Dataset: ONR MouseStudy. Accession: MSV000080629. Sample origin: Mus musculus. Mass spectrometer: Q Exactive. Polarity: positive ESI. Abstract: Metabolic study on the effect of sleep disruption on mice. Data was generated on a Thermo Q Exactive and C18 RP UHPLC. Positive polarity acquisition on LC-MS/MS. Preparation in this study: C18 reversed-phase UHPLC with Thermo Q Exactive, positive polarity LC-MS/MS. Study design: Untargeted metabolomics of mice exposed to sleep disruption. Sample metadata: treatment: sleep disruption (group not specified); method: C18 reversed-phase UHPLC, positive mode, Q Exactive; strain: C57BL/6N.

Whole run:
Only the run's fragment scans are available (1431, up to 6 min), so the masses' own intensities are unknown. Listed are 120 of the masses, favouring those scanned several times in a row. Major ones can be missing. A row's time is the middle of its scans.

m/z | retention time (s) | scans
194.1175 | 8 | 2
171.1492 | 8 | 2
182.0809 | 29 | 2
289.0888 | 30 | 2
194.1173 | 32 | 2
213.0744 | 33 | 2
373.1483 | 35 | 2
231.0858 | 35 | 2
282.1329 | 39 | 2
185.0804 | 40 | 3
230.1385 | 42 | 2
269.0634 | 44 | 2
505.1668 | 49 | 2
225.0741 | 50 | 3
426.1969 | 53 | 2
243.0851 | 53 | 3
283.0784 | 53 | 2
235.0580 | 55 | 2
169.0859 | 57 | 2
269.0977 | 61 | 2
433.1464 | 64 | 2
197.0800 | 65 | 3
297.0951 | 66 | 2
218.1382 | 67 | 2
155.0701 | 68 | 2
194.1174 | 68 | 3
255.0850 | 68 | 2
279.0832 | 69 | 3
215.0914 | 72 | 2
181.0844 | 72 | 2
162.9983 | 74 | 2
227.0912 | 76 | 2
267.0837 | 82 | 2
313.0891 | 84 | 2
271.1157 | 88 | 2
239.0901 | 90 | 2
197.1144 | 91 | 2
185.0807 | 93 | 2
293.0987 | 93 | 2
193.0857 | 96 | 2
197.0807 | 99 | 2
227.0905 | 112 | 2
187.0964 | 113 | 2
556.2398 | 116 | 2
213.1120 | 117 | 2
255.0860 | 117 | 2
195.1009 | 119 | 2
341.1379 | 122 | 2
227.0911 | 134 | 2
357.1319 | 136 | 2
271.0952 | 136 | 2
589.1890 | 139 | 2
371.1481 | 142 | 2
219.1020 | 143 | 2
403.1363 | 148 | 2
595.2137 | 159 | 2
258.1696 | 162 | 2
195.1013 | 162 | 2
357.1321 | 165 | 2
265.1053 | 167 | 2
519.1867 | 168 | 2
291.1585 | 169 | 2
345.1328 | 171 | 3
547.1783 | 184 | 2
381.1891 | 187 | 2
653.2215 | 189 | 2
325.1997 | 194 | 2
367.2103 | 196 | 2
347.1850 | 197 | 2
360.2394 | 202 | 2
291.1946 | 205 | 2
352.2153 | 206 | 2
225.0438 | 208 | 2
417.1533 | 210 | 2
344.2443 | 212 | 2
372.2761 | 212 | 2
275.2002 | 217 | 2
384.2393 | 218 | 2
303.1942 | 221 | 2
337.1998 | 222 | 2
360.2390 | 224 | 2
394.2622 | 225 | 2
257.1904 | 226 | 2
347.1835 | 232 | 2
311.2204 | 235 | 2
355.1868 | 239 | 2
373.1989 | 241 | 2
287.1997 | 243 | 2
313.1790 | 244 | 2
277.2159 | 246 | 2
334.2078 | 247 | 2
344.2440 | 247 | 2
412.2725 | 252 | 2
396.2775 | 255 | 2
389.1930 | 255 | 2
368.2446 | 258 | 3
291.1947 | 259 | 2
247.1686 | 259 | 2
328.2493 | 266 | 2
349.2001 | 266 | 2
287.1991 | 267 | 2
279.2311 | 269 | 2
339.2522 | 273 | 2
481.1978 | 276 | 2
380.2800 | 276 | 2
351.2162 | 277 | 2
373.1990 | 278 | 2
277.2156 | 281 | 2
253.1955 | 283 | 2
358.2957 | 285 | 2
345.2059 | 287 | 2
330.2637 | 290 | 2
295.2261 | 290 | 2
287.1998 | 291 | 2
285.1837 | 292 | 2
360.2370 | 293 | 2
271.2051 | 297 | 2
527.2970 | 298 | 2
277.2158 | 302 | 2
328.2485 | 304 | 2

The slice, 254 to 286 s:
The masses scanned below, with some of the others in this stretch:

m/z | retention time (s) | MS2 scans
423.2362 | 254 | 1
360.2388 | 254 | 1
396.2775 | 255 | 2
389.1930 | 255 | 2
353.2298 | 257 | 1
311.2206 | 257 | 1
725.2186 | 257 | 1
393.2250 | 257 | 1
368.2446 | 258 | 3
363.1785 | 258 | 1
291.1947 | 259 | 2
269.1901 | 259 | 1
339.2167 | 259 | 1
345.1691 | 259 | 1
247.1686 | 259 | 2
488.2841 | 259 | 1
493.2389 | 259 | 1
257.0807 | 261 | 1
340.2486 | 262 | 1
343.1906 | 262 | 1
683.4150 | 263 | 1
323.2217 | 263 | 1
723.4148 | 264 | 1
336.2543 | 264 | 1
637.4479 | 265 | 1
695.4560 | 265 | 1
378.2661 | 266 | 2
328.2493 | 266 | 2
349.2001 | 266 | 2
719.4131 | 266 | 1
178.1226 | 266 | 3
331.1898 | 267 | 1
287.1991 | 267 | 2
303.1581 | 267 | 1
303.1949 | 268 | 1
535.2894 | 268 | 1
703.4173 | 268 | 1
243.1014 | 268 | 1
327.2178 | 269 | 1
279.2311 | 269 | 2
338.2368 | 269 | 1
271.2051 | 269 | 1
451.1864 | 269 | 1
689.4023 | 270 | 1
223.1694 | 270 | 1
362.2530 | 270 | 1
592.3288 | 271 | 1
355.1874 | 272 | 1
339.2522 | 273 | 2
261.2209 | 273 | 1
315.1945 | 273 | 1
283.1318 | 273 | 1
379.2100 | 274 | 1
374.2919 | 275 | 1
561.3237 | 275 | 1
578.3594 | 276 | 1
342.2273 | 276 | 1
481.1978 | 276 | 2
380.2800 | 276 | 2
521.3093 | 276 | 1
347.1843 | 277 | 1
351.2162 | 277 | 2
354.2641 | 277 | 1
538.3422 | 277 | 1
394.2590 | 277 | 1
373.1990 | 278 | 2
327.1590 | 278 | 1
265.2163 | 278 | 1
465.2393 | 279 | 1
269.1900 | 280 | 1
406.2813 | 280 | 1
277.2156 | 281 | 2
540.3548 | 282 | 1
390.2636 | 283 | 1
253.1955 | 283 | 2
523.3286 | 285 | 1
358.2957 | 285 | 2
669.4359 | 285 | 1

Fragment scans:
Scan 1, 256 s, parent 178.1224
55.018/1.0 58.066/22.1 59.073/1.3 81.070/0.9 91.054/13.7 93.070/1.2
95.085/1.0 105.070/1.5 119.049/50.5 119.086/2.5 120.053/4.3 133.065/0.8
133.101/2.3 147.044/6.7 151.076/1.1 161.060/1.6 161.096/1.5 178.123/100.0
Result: Ion formula C11H16NO+; adduct and structure open. Estimated probability 1.00.
Assigned peaks: 178.123 = C11H16NO+ precursor | 133.101 = C10H13+ (CH3NO lost) | 119.086 = C9H11+ (C2H5NO lost) | 119.049 = C8H7O+ (C3H9N lost) | 91.054 = C7H7+ (C4H9NO lost) | 58.066 = C3H8N+ (C8H8O lost)
Candidates for C11H16NO [M]+, with the chance of each: (2-formylphenyl)methyl-trimethylazanium, C[N+](C)(C)Cc1ccccc1C=O 16% | trimethyl(phenacyl)azanium, C[N+](C)(C)CC(=O)c1ccccc1 9% | (3-formylphenyl)methyl-trimethylazanium, C[N+](C)(C)Cc1cccc(C=O)c1 6% | something else 69%

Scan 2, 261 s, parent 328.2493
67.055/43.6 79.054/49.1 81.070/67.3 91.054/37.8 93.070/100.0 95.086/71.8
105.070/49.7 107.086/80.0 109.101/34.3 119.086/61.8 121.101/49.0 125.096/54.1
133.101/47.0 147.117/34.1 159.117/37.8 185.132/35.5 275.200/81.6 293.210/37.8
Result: C18H34NO4+; most likely C18H30O4 as [M+NH4]+. No structure assigned. Estimated probability 0.98.
Assigned peaks: 293.210 = C18H29O3+ (H2O + NH3 lost) | 275.200 = C18H27O2+ (2 H2O + NH3 lost) | 159.117 = C12H15+ | 147.117 = C11H15+ | 133.101 = C10H13+ | 125.096 = C8H13O+ | 121.101 = C9H13+ | 119.086 = C9H11+ | 109.101 = C8H13+ | 107.086 = C8H11+ | 105.070 = C8H9+ | 95.086 = C7H11+ | 93.070 = C7H9+ | 91.054 = C7H7+ | 81.070 = C6H9+ | 79.054 = C6H7+ | 67.055 = C5H7+

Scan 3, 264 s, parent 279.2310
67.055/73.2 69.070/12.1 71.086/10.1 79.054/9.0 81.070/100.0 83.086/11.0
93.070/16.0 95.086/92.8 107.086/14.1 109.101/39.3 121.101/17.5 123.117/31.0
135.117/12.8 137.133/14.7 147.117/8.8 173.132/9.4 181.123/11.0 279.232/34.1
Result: Ion formula C18H31O2+; adduct and structure open. Estimated probability 1.00. Likely class: Fatty Acyls.
Assigned peaks: 279.232 = C18H31O2+ precursor | 181.123 = C11H17O2+ (C7H14 lost) | 147.117 = C11H15+ (C7H16O2 lost) | 137.133 = C10H17+ (C8H14O2 lost) | 135.117 = C10H15+ (C8H16O2 lost) | 123.117 = C9H15+ (C9H16O2 lost) | 121.101 = C9H13+ (C9H18O2 lost) | 109.101 = C8H13+ (C10H18O2 lost) | 107.086 = C8H11+ (C10H20O2 lost) | 95.086 = C7H11+ (C11H20O2 lost) | 93.070 = C7H9+ (C11H22O2 lost) | 83.086 = C6H11+ (C12H20O2 lost) | 81.070 = C6H9+ (C12H22O2 lost) | 79.054 = C6H7+ | 71.086 = C5H11+ | 69.070 = C5H9+ | 67.055 = C5H7+

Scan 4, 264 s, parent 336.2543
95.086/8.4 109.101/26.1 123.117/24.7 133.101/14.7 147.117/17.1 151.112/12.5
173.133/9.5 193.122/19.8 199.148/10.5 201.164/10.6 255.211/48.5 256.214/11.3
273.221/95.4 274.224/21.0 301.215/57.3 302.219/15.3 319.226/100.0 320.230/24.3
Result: C20H34NO3+; most likely C20H30O3 as [M+NH4]+. No structure assigned. Estimated probability 0.99. Likely class: Prenol lipids.
Assigned peaks: 319.226 = C20H31O3+ (NH3 lost) | 301.215 = C20H29O2+ (H2O + NH3 lost) | 273.221 = C19H29O+ (CH5NO2 lost) | 255.211 = C19H27+ | 201.164 = C15H21+ (C5H13NO3 lost) | 193.122 = C12H17O2+ (C8H17NO lost) | 173.133 = C13H17+ (C7H17NO3 lost) | 151.112 = C10H15O+ (C10H19NO2 lost) | 147.117 = C11H15+ (C9H19NO3 lost) | 133.101 = C10H13+ | 123.117 = C9H15+ | 109.101 = C8H13+ | 95.086 = C7H11+
Candidates for C20H30O3 [M+NH4]+, with the chance of each: Isosteviol, CC12CCC3C(CCC4C(C)(C(=O)O)CCCC34C)(CC1=O)C2 45% | CC(C)C1=CC2(O)CCC3C(C)(C)CCCC34C(=O)OC24CC1 5% | something else 50%

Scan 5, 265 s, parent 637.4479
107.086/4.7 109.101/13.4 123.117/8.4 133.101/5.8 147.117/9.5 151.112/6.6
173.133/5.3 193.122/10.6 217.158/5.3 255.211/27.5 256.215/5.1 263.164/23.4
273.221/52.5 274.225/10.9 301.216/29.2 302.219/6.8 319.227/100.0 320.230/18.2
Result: Elutes with scan 4, and together they fit one molecule, C20H30O3, as [M+NH4]+ there and [2M+H]+ here. So this ion is probably C40H61O6+.
Assigned peaks: 319.227 = C20H31O3+ | 301.216 = C20H29O2+ | 273.221 = C19H29O+ | 263.164 = C16H23O3+ | 255.211 = C19H27+ | 217.158 = C15H21O+ | 193.122 = C12H17O2+ | 173.133 = C13H17+ | 151.112 = C10H15O+ | 147.117 = C11H15+ | 133.101 = C10H13+ | 123.117 = C9H15+ | 109.101 = C8H13+ | 107.086 = C8H11+

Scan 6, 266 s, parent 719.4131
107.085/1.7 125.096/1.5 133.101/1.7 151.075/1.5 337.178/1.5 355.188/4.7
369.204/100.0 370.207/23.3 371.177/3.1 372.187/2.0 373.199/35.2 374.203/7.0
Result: Formula candidates: C36H64O12P+, score 0.23.

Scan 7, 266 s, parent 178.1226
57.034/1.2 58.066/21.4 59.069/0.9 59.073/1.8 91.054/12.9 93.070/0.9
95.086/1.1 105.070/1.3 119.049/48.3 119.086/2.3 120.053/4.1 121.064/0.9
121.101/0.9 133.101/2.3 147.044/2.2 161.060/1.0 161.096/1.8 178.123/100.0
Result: Ion formula C11H16NO+; adduct and structure open. Estimated probability 1.00.
Assigned peaks: 178.123 = C11H16NO+ precursor | 133.101 = C10H13+ (CH3NO lost) | 119.086 = C9H11+ (C2H5NO lost) | 119.049 = C8H7O+ (C3H9N lost) | 91.054 = C7H7+ (C4H9NO lost) | 58.066 = C3H8N+ (C8H8O lost)
Candidates for C11H16NO [M]+, with the chance of each: (3-formylphenyl)methyl-trimethylazanium, C[N+](C)(C)Cc1cccc(C=O)c1 34% | (2-formylphenyl)methyl-trimethylazanium, C[N+](C)(C)Cc1ccccc1C=O 27% | trimethyl(phenacyl)azanium, C[N+](C)(C)CC(=O)c1ccccc1 16% | (4-formylphenyl)methyl-trimethylazanium, C[N+](C)(C)Cc1ccc(C=O)cc1 4% | something else 19%

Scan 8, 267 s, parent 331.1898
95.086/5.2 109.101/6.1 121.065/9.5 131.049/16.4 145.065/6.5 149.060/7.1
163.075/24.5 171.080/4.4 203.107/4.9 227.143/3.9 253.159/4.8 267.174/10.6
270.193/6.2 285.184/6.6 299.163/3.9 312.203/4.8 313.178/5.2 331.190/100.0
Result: Ion formula C20H27O4+; adduct and structure open. Estimated probability 1.00.
Assigned peaks: 331.190 = C20H27O4+ precursor | 299.163 = C19H23O3+ (CH4O lost) | 285.184 = C19H25O2+ (CH2O2 lost) | 267.174 = C19H23O+ (CH2O2 + H2O lost) | 253.159 = C18H21O+ (C2H6O3 lost) | 227.143 = C16H19O+ (C4H8O3 lost) | 203.107 = C13H15O2+ (C7H12O2 lost) | 171.080 = C12H11O+ (C8H16O3 lost) | 163.075 = C10H11O2+ (C10H16O2 lost) | 149.060 = C9H9O2+ (C11H18O2 lost) | 145.065 = C10H9O+ (C10H18O3 lost) | 131.049 = C9H7O+ | 121.065 = C8H9O+ | 109.101 = C8H13+ | 95.086 = C7H11+

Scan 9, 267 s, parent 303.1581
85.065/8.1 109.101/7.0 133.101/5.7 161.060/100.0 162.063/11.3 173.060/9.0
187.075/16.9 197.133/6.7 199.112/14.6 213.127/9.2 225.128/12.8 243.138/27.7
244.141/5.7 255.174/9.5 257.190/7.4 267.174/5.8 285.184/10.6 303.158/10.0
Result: C18H23O4+; most likely C18H22O4 as [M+H]+. No structure assigned. Estimated probability 0.73.
Assigned peaks: 303.158 = C18H23O4+ precursor | 243.138 = C16H19O2+ (C2H4O2 lost) | 225.128 = C16H17O+ (C2H6O3 lost) | 213.127 = C15H17O+ (C3H6O3 lost) | 199.112 = C14H15O+ (C4H8O3 lost) | 197.133 = C15H17+ (C3H6O4 lost) | 187.075 = C12H11O2+ (C6H12O2 lost) | 173.060 = C11H9O2+ (C7H14O2 lost) | 161.060 = C10H9O2+ (C8H14O2 lost) | 133.101 = C10H13+ (C8H10O4 lost) | 109.101 = C8H13+ (C10H10O4 lost) | 85.065 = C5H9O+
Candidates for C18H22O4 [M+H]+, with the chance of each: COC(=O)C1(C)CCCC2(C)c3ccc(O)cc3C(=O)CC12 10% | COC(=O)C1(C)CCCC2(C)c3cc(O)c(O)cc3C=CC12 8% | COC(=O)C1(C)CCCC2(C)c3cc(O)ccc3C(=O)CC12 (in silico) 3% | something else 79%

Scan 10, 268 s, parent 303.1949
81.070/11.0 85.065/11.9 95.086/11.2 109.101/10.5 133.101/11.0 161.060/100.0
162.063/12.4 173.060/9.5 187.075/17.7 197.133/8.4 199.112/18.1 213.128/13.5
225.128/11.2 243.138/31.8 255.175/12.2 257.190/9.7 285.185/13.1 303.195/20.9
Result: Ion formula C19H27O3+; adduct and structure open. Estimated probability 1.00.
Assigned peaks: 303.195 = C19H27O3+ precursor | 285.185 = C19H25O2+ (H2O lost) | 257.190 = C18H25O+ (CH2O2 lost) | 255.175 = C18H23O+ (CH4O2 lost) | 243.138 = C16H19O2+ (C3H8O lost) | 225.128 = C16H17O+ | 213.128 = C15H17O+ (C4H10O2 lost) | 199.112 = C14H15O+ (C5H12O2 lost) | 197.133 = C15H17+ (C4H10O3 lost) | 187.075 = C12H11O2+ (C7H16O lost) | 173.060 = C11H9O2+ (C8H18O lost) | 161.060 = C10H9O2+ (C9H18O lost) | 133.101 = C10H13+ (C9H14O3 lost) | 109.101 = C8H13+ (C11H14O3 lost) | 95.086 = C7H11+ | 85.065 = C5H9O+ | 81.070 = C6H9+

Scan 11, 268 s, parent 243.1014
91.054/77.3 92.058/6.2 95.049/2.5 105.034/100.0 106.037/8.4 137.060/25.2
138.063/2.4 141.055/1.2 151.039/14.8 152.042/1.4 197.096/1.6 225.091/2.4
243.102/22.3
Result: Ion formula C15H15O3+; adduct and structure open. Estimated probability 1.00.
Assigned peaks: 243.102 = C15H15O3+ precursor | 151.039 = C8H7O3+ (C7H8 lost) | 137.060 = C8H9O2+ (C7H6O lost) | 105.034 = C7H5O+ (C8H10O2 lost) | 91.054 = C7H7+ (C8H8O3 lost)

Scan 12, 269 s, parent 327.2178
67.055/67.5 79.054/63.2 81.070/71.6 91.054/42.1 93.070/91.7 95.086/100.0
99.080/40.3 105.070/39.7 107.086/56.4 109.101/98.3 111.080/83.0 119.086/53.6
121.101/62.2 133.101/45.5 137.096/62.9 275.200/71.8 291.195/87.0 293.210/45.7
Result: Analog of FA 18:4;O; mass difference +34.0055, +H2O2. (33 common, 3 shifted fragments) Ion C18H31O5+, neutral C18H30O5. Treat the relationship as a lead only.
Assigned peaks: 291.195 = C18H27O3+ (2 H2O lost) | 137.096 = C9H13O+ (C9H18O4 lost) | 133.101 = C10H13+ (C8H18O5 lost) | 121.101 = C9H13+ | 119.086 = C9H11+ | 111.080 = C7H11O+ | 109.101 = C8H13+ | 107.086 = C8H11+ | 105.070 = C8H9+ | 95.086 = C7H11+ | 93.070 = C7H9+ | 91.054 = C7H7+ | 81.070 = C6H9+ | 79.054 = C6H7+ | 67.055 = C5H7+

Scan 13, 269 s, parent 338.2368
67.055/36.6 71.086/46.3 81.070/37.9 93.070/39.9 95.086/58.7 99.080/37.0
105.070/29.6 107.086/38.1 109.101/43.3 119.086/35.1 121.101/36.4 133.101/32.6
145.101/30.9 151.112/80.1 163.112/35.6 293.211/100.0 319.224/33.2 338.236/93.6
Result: Small ions: 145.101 C11H13+, 133.101 C10H13+, 121.101 C9H13+, 119.086 C9H11+, 109.101 C8H13+, 107.086 C8H11+, 105.070 C8H9+, 99.080 C6H11O+, 95.086 C7H11+, 93.070 C7H9+, 81.070 C6H9+, 71.086 C5H11+, 67.055 C5H7+.

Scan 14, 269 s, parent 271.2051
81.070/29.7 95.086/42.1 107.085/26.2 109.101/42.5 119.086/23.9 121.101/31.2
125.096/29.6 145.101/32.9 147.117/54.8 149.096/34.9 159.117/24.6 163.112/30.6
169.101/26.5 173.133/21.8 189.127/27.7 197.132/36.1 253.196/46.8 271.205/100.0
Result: Ion formula C19H27O+; adduct and structure open. Estimated probability 1.00.
Assigned peaks: 271.205 = C19H27O+ precursor | 253.196 = C19H25+ (H2O lost) | 197.132 = C15H17+ (C4H10O lost) | 189.127 = C13H17O+ (C6H10 lost) | 173.133 = C13H17+ (C6H10O lost) | 169.101 = C13H13+ (C6H14O lost) | 163.112 = C11H15O+ (C8H12 lost) | 159.117 = C12H15+ (C7H12O lost) | 149.096 = C10H13O+ (C9H14 lost) | 147.117 = C11H15+ (C8H12O lost) | 145.101 = C11H13+ (C8H14O lost) | 125.096 = C8H13O+ (C11H14 lost) | 121.101 = C9H13+ (C10H14O lost) | 119.086 = C9H11+ (C10H16O lost) | 109.101 = C8H13+ (C11H14O lost) | 107.085 = C8H11+ (C11H16O lost) | 95.086 = C7H11+ (C12H16O lost) | 81.070 = C6H9+ (C13H18O lost)

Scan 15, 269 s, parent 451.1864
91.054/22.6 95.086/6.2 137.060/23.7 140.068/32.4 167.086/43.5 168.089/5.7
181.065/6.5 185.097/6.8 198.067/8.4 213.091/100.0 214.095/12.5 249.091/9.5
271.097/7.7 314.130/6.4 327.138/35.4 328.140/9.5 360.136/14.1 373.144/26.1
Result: Small ions: 95.086 C7H11+, 91.054 C7H7+. Possible markers: 91.054 (benzyl or tropylium).

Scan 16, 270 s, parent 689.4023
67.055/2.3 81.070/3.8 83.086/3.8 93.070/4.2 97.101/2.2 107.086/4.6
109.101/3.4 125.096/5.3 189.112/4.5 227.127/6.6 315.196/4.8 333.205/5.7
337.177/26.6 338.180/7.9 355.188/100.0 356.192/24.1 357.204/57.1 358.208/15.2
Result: Formula candidates: C35H62O11P+, score 0.19. Small ions: 125.096 C8H13O+.

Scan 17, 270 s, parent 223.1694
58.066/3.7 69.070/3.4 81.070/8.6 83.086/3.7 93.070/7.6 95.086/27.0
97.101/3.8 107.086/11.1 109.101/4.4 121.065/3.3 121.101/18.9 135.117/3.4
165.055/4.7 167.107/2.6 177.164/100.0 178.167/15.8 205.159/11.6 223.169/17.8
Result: C14H23O2+; most likely C14H22O2 as [M+H]+. No structure assigned. Estimated probability 0.96.
Assigned peaks: 223.169 = C14H23O2+ precursor | 205.159 = C14H21O+ (H2O lost) | 177.164 = C13H21+ (CH2O2 lost) | 121.101 = C9H13+ (C5H10O2 lost) | 109.101 = C8H13+ (C6H10O2 lost) | 107.086 = C8H11+ (C6H12O2 lost) | 95.086 = C7H11+ (C7H12O2 lost) | 93.070 = C7H9+ (C7H14O2 lost) | 81.070 = C6H9+ (C8H14O2 lost)
Candidates for C14H22O2 [M+H]+, with the chance of each: CC(C)=CCCC1=CCCC(C)(C(=O)O)C1 5% | CC1CCC2C(CCC3COC(=O)C32C)C1 4% | 14-oxadispiro[5.0.67.26]pentadecan-15-one, O=C1OC2(CCCCCC2)C12CCCCC2 3% | 2,2,9-trimethyl-11-oxatricyclo[7.2.1.01,6]dodecan-10-one, CC12CCC3CCCC(C)(C)C3(C1)OC2=O 3% | something else 85%

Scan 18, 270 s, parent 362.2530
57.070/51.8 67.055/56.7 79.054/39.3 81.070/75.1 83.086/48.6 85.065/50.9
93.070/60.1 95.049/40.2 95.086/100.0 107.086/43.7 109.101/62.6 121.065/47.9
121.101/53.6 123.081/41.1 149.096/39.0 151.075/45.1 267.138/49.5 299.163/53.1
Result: C18H36NO6+; most likely C18H32O6 as [M+NH4]+. No structure assigned. Estimated probability 0.97. Likely class: Fatty Acyls.
Assigned peaks: 151.075 = C9H11O2+ | 149.096 = C10H13O+ | 123.081 = C8H11O+ | 121.101 = C9H13+ | 121.065 = C8H9O+ | 109.101 = C8H13+ | 107.086 = C8H11+ | 95.086 = C7H11+ | 95.049 = C6H7O+ | 93.070 = C7H9+ | 85.065 = C5H9O+ | 83.086 = C6H11+ | 81.070 = C6H9+ | 79.054 = C6H7+ | 67.055 = C5H7+ | 57.070 = C4H9+

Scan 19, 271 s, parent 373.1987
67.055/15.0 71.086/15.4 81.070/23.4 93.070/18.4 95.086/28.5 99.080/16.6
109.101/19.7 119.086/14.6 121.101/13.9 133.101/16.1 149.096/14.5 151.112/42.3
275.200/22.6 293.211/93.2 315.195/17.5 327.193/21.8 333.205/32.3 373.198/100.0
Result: Ion formula C20H30NaO5+; adduct and structure open. This ion alone may not settle the call. Estimated probability 0.96.
Assigned peaks: 373.198 = C20H30NaO5+ precursor | 327.193 = C19H28NaO3+ (CH2O2 lost) | 293.211 = C18H29O3+ (C2HNaO2 lost) | 275.200 = C18H27O2+ (C2H3NaO3 lost) | 151.112 = C10H15O+ | 149.096 = C10H13O+ | 133.101 = C10H13+ | 121.101 = C9H13+ | 119.086 = C9H11+ | 109.101 = C8H13+ | 99.080 = C6H11O+ | 95.086 = C7H11+ | 93.070 = C7H9+ | 81.070 = C6H9+ | 71.086 = C5H11+ | 67.055 = C5H7+

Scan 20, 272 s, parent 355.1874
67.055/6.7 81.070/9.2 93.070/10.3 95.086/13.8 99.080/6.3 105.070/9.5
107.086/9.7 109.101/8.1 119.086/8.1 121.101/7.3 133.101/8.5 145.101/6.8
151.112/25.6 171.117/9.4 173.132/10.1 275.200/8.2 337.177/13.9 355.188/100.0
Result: C20H28NaO4+; most likely C20H28O4 as [M+Na]+. No structure assigned. Estimated probability 0.77.
Assigned peaks: 355.188 = C20H28NaO4+ precursor | 337.177 = C20H26NaO3+ (H2O lost) | 275.200 = C18H27O2+ (C2HNaO2 lost) | 173.132 = C13H17+ (C7H11NaO4 lost) | 171.117 = C13H15+ (C7H13NaO4 lost) | 151.112 = C10H15O+ | 145.101 = C11H13+ | 133.101 = C10H13+ | 121.101 = C9H13+ | 119.086 = C9H11+ | 109.101 = C8H13+ | 107.086 = C8H11+ | 105.070 = C8H9+ | 99.080 = C6H11O+ | 95.086 = C7H11+ | 93.070 = C7H9+ | 81.070 = C6H9+ | 67.055 = C5H7+

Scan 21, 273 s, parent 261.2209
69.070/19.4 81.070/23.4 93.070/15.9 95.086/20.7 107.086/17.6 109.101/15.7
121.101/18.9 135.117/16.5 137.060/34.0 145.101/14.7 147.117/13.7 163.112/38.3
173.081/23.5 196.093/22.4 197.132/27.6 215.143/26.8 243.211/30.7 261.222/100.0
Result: Ion formula C18H29O+; adduct and structure open. Estimated probability 1.00.
Assigned peaks: 261.222 = C18H29O+ precursor | 243.211 = C18H27+ (H2O lost) | 163.112 = C11H15O+ (C7H14 lost) | 147.117 = C11H15+ (C7H14O lost) | 145.101 = C11H13+ (C7H16O lost) | 135.117 = C10H15+ (C8H14O lost) | 121.101 = C9H13+ (C9H16O lost) | 109.101 = C8H13+ (C10H16O lost) | 107.086 = C8H11+ (C10H18O lost) | 95.086 = C7H11+ (C11H18O lost) | 93.070 = C7H9+ (C11H20O lost) | 81.070 = C6H9+ (C12H20O lost) | 69.070 = C5H9+ (C13H20O lost)

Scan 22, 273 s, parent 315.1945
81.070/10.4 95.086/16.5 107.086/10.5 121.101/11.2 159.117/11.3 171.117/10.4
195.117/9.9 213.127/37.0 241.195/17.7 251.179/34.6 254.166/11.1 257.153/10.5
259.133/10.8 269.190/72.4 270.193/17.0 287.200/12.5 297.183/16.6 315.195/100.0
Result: Ion formula C20H27O3+; adduct and structure open. Estimated probability 1.00. Likely class: Prenol lipids.
Assigned peaks: 315.195 = C20H27O3+ precursor | 287.200 = C19H27O2+ (CO lost) | 269.190 = C19H25O+ (CH2O2 lost) | 259.133 = C16H19O3+ (C4H8 lost) | 257.153 = C17H21O2+ (C3H6O lost) | 254.166 = C18H22O+• | 251.179 = C19H23+ (CH2O2 + H2O lost) | 241.195 = C18H25+ (C2H2O3 lost) | 213.127 = C15H17O+ (C5H10O2 lost) | 195.117 = C15H15+ (C5H12O3 lost) | 171.117 = C13H15+ (C7H12O3 lost) | 159.117 = C12H15+ (C8H12O3 lost) | 121.101 = C9H13+ (C11H14O3 lost) | 107.086 = C8H11+ | 95.086 = C7H11+ | 81.070 = C6H9+

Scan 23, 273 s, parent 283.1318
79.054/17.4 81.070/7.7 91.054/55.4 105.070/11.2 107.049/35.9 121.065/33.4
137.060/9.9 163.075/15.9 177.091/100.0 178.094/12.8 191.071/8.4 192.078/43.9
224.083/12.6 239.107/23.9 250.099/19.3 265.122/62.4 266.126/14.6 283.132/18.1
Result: Ion formula C18H19O3+; adduct and structure open. Estimated probability 0.99.
Assigned peaks: 283.132 = C18H19O3+ precursor | 265.122 = C18H17O2+ (H2O lost) | 250.099 = C17H14O2+• | 239.107 = C16H15O2+ (C2H4O lost) | 224.083 = C15H12O2+• | 192.078 = C11H12O3+• | 191.071 = C11H11O3+ (C7H8 lost) | 177.091 = C11H13O2+ (C7H6O lost) | 163.075 = C10H11O2+ (C8H8O lost) | 137.060 = C8H9O2+ (C10H10O lost) | 121.065 = C8H9O+ (C10H10O2 lost) | 107.049 = C7H7O+ (C11H12O2 lost) | 105.070 = C8H9+ (C10H10O3 lost) | 91.054 = C7H7+ (C11H12O3 lost) | 81.070 = C6H9+ | 79.054 = C6H7+

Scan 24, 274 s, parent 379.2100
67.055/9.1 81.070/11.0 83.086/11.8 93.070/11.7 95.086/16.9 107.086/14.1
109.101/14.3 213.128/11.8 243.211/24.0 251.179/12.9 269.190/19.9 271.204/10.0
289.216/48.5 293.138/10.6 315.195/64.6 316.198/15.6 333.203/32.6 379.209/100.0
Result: Precursor loses CH2O2 + H2O to 315.195. Small ions: 109.101 C8H13+, 107.086 C8H11+, 95.086 C7H11+, 93.070 C7H9+, 83.086 C6H11+, 81.070 C6H9+, 67.055 C5H7+.

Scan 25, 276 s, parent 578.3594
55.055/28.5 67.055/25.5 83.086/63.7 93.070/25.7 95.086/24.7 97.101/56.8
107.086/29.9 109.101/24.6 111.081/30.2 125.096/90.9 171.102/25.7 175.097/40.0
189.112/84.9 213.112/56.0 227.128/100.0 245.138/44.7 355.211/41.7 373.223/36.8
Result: Small ions: 171.102 C9H15O3+, 125.096 C8H13O+, 111.081 C7H11O+, 109.101 C8H13+, 107.086 C8H11+, 97.101 C7H13+, 95.086 C7H11+, 93.070 C7H9+, 83.086 C6H11+, 67.055 C5H7+, 55.055 C4H7+.

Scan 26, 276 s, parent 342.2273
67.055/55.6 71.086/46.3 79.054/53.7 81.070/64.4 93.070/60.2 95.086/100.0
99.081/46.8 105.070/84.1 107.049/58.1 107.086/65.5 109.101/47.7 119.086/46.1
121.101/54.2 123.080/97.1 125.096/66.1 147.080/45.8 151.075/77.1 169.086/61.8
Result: Best ion formula, uncertain: C18H32NO5+. This ion alone may not settle the call. Estimated probability 0.76.
Assigned peaks: 169.086 = C9H13O3+ (C9H19NO2 lost) | 151.075 = C9H11O2+ (C9H21NO3 lost) | 147.080 = C10H11O+ | 125.096 = C8H13O+ | 123.080 = C8H11O+ | 121.101 = C9H13+ | 119.086 = C9H11+ | 109.101 = C8H13+ | 107.086 = C8H11+ | 107.049 = C7H7O+ | 105.070 = C8H9+ | 99.081 = C6H11O+ | 95.086 = C7H11+ | 93.070 = C7H9+ | 81.070 = C6H9+ | 79.054 = C6H7+ | 71.086 = C5H11+ | 67.055 = C5H7+

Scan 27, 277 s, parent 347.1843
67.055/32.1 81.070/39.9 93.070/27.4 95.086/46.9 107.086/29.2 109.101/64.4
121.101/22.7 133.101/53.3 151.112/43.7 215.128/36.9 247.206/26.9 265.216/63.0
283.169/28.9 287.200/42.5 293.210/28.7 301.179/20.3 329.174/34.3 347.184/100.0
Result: Ion formula C20H27O5+; adduct and structure open. Estimated probability 1.00.
Assigned peaks: 347.184 = C20H27O5+ precursor | 329.174 = C20H25O4+ (H2O lost) | 301.179 = C19H25O3+ (CH2O2 lost) | 283.169 = C19H23O2+ (CH2O2 + H2O lost) | 247.206 = C17H27O+ (C3O4 lost) | 215.128 = C11H19O4+ (C9H8O lost) | 151.112 = C10H15O+ (C10H12O4 lost) | 133.101 = C10H13+ | 121.101 = C9H13+ | 109.101 = C8H13+ | 107.086 = C8H11+ | 95.086 = C7H11+ | 93.070 = C7H9+ | 81.070 = C6H9+ | 67.055 = C5H7+

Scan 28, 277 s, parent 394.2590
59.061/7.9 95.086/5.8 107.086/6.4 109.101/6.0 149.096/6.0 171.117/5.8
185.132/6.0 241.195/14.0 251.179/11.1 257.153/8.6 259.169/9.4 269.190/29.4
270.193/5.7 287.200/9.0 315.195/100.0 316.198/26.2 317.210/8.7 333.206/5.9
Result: C22H36NO5+; most likely C22H32O5 as [M+NH4]+. No structure assigned. Estimated probability 0.85.
Assigned peaks: 333.206 = C20H29O4+ (C2H7NO lost) | 317.210 = C20H29O3+ (C2H7NO2 lost) | 315.195 = C20H27O3+ | 287.200 = C19H27O2+ (C3H9NO3 lost) | 269.190 = C19H25O+ | 259.169 = C17H23O2+ (C5H13NO3 lost) | 251.179 = C19H23+ | 241.195 = C18H25+ (C4H11NO5 lost) | 185.132 = C14H17+ | 171.117 = C13H15+ | 149.096 = C10H13O+ | 109.101 = C8H13+ | 107.086 = C8H11+ | 95.086 = C7H11+

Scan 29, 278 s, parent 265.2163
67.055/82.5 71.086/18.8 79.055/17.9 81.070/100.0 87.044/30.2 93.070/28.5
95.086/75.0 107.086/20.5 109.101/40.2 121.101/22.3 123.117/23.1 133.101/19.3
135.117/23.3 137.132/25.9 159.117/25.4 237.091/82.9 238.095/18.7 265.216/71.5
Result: Ion formula C17H29O2+; adduct and structure open. Estimated probability 1.00.
Assigned peaks: 265.216 = C17H29O2+ precursor | 137.132 = C10H17+ (C7H12O2 lost) | 135.117 = C10H15+ (C7H14O2 lost) | 133.101 = C10H13+ (C7H16O2 lost) | 123.117 = C9H15+ (C8H14O2 lost) | 121.101 = C9H13+ (C8H16O2 lost) | 109.101 = C8H13+ (C9H16O2 lost) | 107.086 = C8H11+ (C9H18O2 lost) | 95.086 = C7H11+ (C10H18O2 lost) | 93.070 = C7H9+ (C10H20O2 lost) | 87.044 = C4H7O2+ (C13H22 lost) | 81.070 = C6H9+ (C11H20O2 lost) | 79.055 = C6H7+ (C11H22O2 lost) | 71.086 = C5H11+ (C12H18O2 lost) | 67.055 = C5H7+ (C12H22O2 lost)

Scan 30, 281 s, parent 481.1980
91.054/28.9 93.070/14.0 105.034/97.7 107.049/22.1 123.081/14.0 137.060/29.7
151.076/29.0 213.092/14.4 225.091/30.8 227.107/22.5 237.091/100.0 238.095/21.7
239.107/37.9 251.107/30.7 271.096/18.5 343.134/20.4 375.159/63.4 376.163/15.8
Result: C31H29O5+; most likely C31H28O5 as [M+H]+. No structure assigned. Estimated probability 0.77.
Assigned peaks: 375.159 = C24H23O4+ (C7H6O lost) | 343.134 = C23H19O3+ (C8H10O2 lost) | 271.096 = C16H15O4+ | 251.107 = C17H15O2+ | 239.107 = C16H15O2+ | 237.091 = C16H13O2+ | 227.107 = C15H15O2+ | 225.091 = C15H13O2+ | 213.092 = C14H13O2+ | 151.076 = C9H11O2+ | 137.060 = C8H9O2+ | 123.081 = C8H11O+ | 107.049 = C7H7O+ | 105.034 = C7H5O+ | 93.070 = C7H9+ | 91.054 = C7H7+

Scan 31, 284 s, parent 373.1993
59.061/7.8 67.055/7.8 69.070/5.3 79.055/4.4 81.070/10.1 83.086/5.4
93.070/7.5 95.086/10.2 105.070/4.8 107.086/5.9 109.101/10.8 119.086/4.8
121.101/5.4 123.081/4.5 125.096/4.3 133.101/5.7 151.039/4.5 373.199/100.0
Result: C20H30NaO5+; most likely C20H30O5 as [M+Na]+. No structure assigned. This ion alone may not settle the call. Estimated probability 0.72.
Assigned peaks: 373.199 = C20H30NaO5+ precursor | 151.039 = C8H7O3+ | 133.101 = C10H13+ | 125.096 = C8H13O+ | 123.081 = C8H11O+ | 121.101 = C9H13+ | 119.086 = C9H11+ | 109.101 = C8H13+ | 107.086 = C8H11+ | 105.070 = C8H9+ | 95.086 = C7H11+ | 93.070 = C7H9+ | 83.086 = C6H11+ | 81.070 = C6H9+ | 79.055 = C6H7+ | 69.070 = C5H9+ | 67.055 = C5H7+

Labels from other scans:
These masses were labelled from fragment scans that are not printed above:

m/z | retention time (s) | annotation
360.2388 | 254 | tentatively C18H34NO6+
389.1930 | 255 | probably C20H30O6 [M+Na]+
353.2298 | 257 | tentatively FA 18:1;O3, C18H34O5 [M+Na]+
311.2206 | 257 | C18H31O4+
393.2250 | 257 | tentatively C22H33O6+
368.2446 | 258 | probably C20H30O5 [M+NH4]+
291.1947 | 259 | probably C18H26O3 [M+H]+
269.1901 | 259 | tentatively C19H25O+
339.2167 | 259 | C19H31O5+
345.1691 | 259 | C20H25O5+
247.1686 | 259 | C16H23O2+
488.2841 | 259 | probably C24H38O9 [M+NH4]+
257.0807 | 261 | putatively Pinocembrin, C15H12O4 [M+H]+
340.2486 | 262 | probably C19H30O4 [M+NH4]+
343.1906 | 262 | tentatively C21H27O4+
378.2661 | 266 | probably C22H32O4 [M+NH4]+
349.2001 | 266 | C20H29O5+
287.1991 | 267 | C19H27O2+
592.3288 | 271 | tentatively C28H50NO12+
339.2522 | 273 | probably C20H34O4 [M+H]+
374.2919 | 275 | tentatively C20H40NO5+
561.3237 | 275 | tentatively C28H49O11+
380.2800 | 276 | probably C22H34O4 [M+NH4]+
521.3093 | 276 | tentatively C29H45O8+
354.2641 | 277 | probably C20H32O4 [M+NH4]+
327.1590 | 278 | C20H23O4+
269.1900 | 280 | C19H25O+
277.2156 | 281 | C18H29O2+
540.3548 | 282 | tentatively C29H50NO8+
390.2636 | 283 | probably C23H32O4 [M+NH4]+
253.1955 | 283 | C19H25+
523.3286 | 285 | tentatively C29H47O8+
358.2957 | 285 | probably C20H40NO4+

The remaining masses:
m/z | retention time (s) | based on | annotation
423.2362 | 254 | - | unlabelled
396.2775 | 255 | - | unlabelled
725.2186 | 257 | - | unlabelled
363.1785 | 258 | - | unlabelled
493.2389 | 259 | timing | probably [M+Na]+ of the molecule that gives 488.2841 (C24H38O9)
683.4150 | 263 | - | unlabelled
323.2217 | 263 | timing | probably [M+H]+ of the molecule that gives 340.2486 (C19H30O4)
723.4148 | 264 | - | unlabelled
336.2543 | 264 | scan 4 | probably C20H30O3 [M+NH4]+
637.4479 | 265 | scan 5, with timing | probably [2M+H]+ of the molecule that gives 336.2543 (C20H30O3)
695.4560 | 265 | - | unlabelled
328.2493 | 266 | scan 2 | probably C18H30O4 [M+NH4]+
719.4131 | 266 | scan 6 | unlabelled
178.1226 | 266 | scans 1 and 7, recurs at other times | C11H16NO+ (perhaps background, or a peak's tail)
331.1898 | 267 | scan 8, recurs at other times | C20H27O4+ (perhaps background, or a peak's tail)
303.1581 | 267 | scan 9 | probably C18H22O4 [M+H]+
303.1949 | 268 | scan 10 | C19H27O3+
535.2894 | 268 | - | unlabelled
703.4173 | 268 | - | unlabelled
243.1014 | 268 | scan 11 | C15H15O3+
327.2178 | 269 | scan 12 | C18H31O5+
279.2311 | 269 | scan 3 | C18H31O2+
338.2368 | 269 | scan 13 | unlabelled
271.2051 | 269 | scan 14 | C19H27O+
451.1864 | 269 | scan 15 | unlabelled
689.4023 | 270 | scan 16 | unlabelled
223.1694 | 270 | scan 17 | probably C14H22O2 [M+H]+
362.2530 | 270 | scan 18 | probably C18H32O6 [M+NH4]+
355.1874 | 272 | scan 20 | probably C20H28O4 [M+Na]+
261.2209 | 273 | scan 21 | C18H29O+
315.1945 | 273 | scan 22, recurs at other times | C20H27O3+ (perhaps background, or a peak's tail)
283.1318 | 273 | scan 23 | C18H19O3+
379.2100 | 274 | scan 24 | unlabelled
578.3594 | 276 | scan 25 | unlabelled
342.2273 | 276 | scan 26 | tentatively C18H32NO5+
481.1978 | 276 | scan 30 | probably C31H28O5 [M+H]+
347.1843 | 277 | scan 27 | C20H27O5+
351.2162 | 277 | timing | probably [M+H]+ of the molecule that gives 373.1990 (C20H30O5)
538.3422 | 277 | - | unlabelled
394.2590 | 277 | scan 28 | probably C22H32O5 [M+NH4]+
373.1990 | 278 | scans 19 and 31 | probably C20H30O5 [M+Na]+
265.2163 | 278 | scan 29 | C17H29O2+
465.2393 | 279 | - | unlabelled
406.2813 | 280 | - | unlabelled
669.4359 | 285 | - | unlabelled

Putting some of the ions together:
- At 259 s, 2 masses probably come from one molecule, C24H38O9: 488.2841 [M+NH4]+ and 493.2389 [M+Na]+.
- At 262 s, 2 masses probably come from one molecule, C19H30O4: 340.2486 [M+NH4]+ and 323.2217 [M+H]+.
- At 264 s, 2 masses probably come from one molecule, C20H30O3: 336.2543 [M+NH4]+ and 637.4479 [2M+H]+.
- At 278 s, 2 masses probably come from one molecule, C20H30O5: 373.1990 [M+Na]+ and 351.2162 [M+H]+.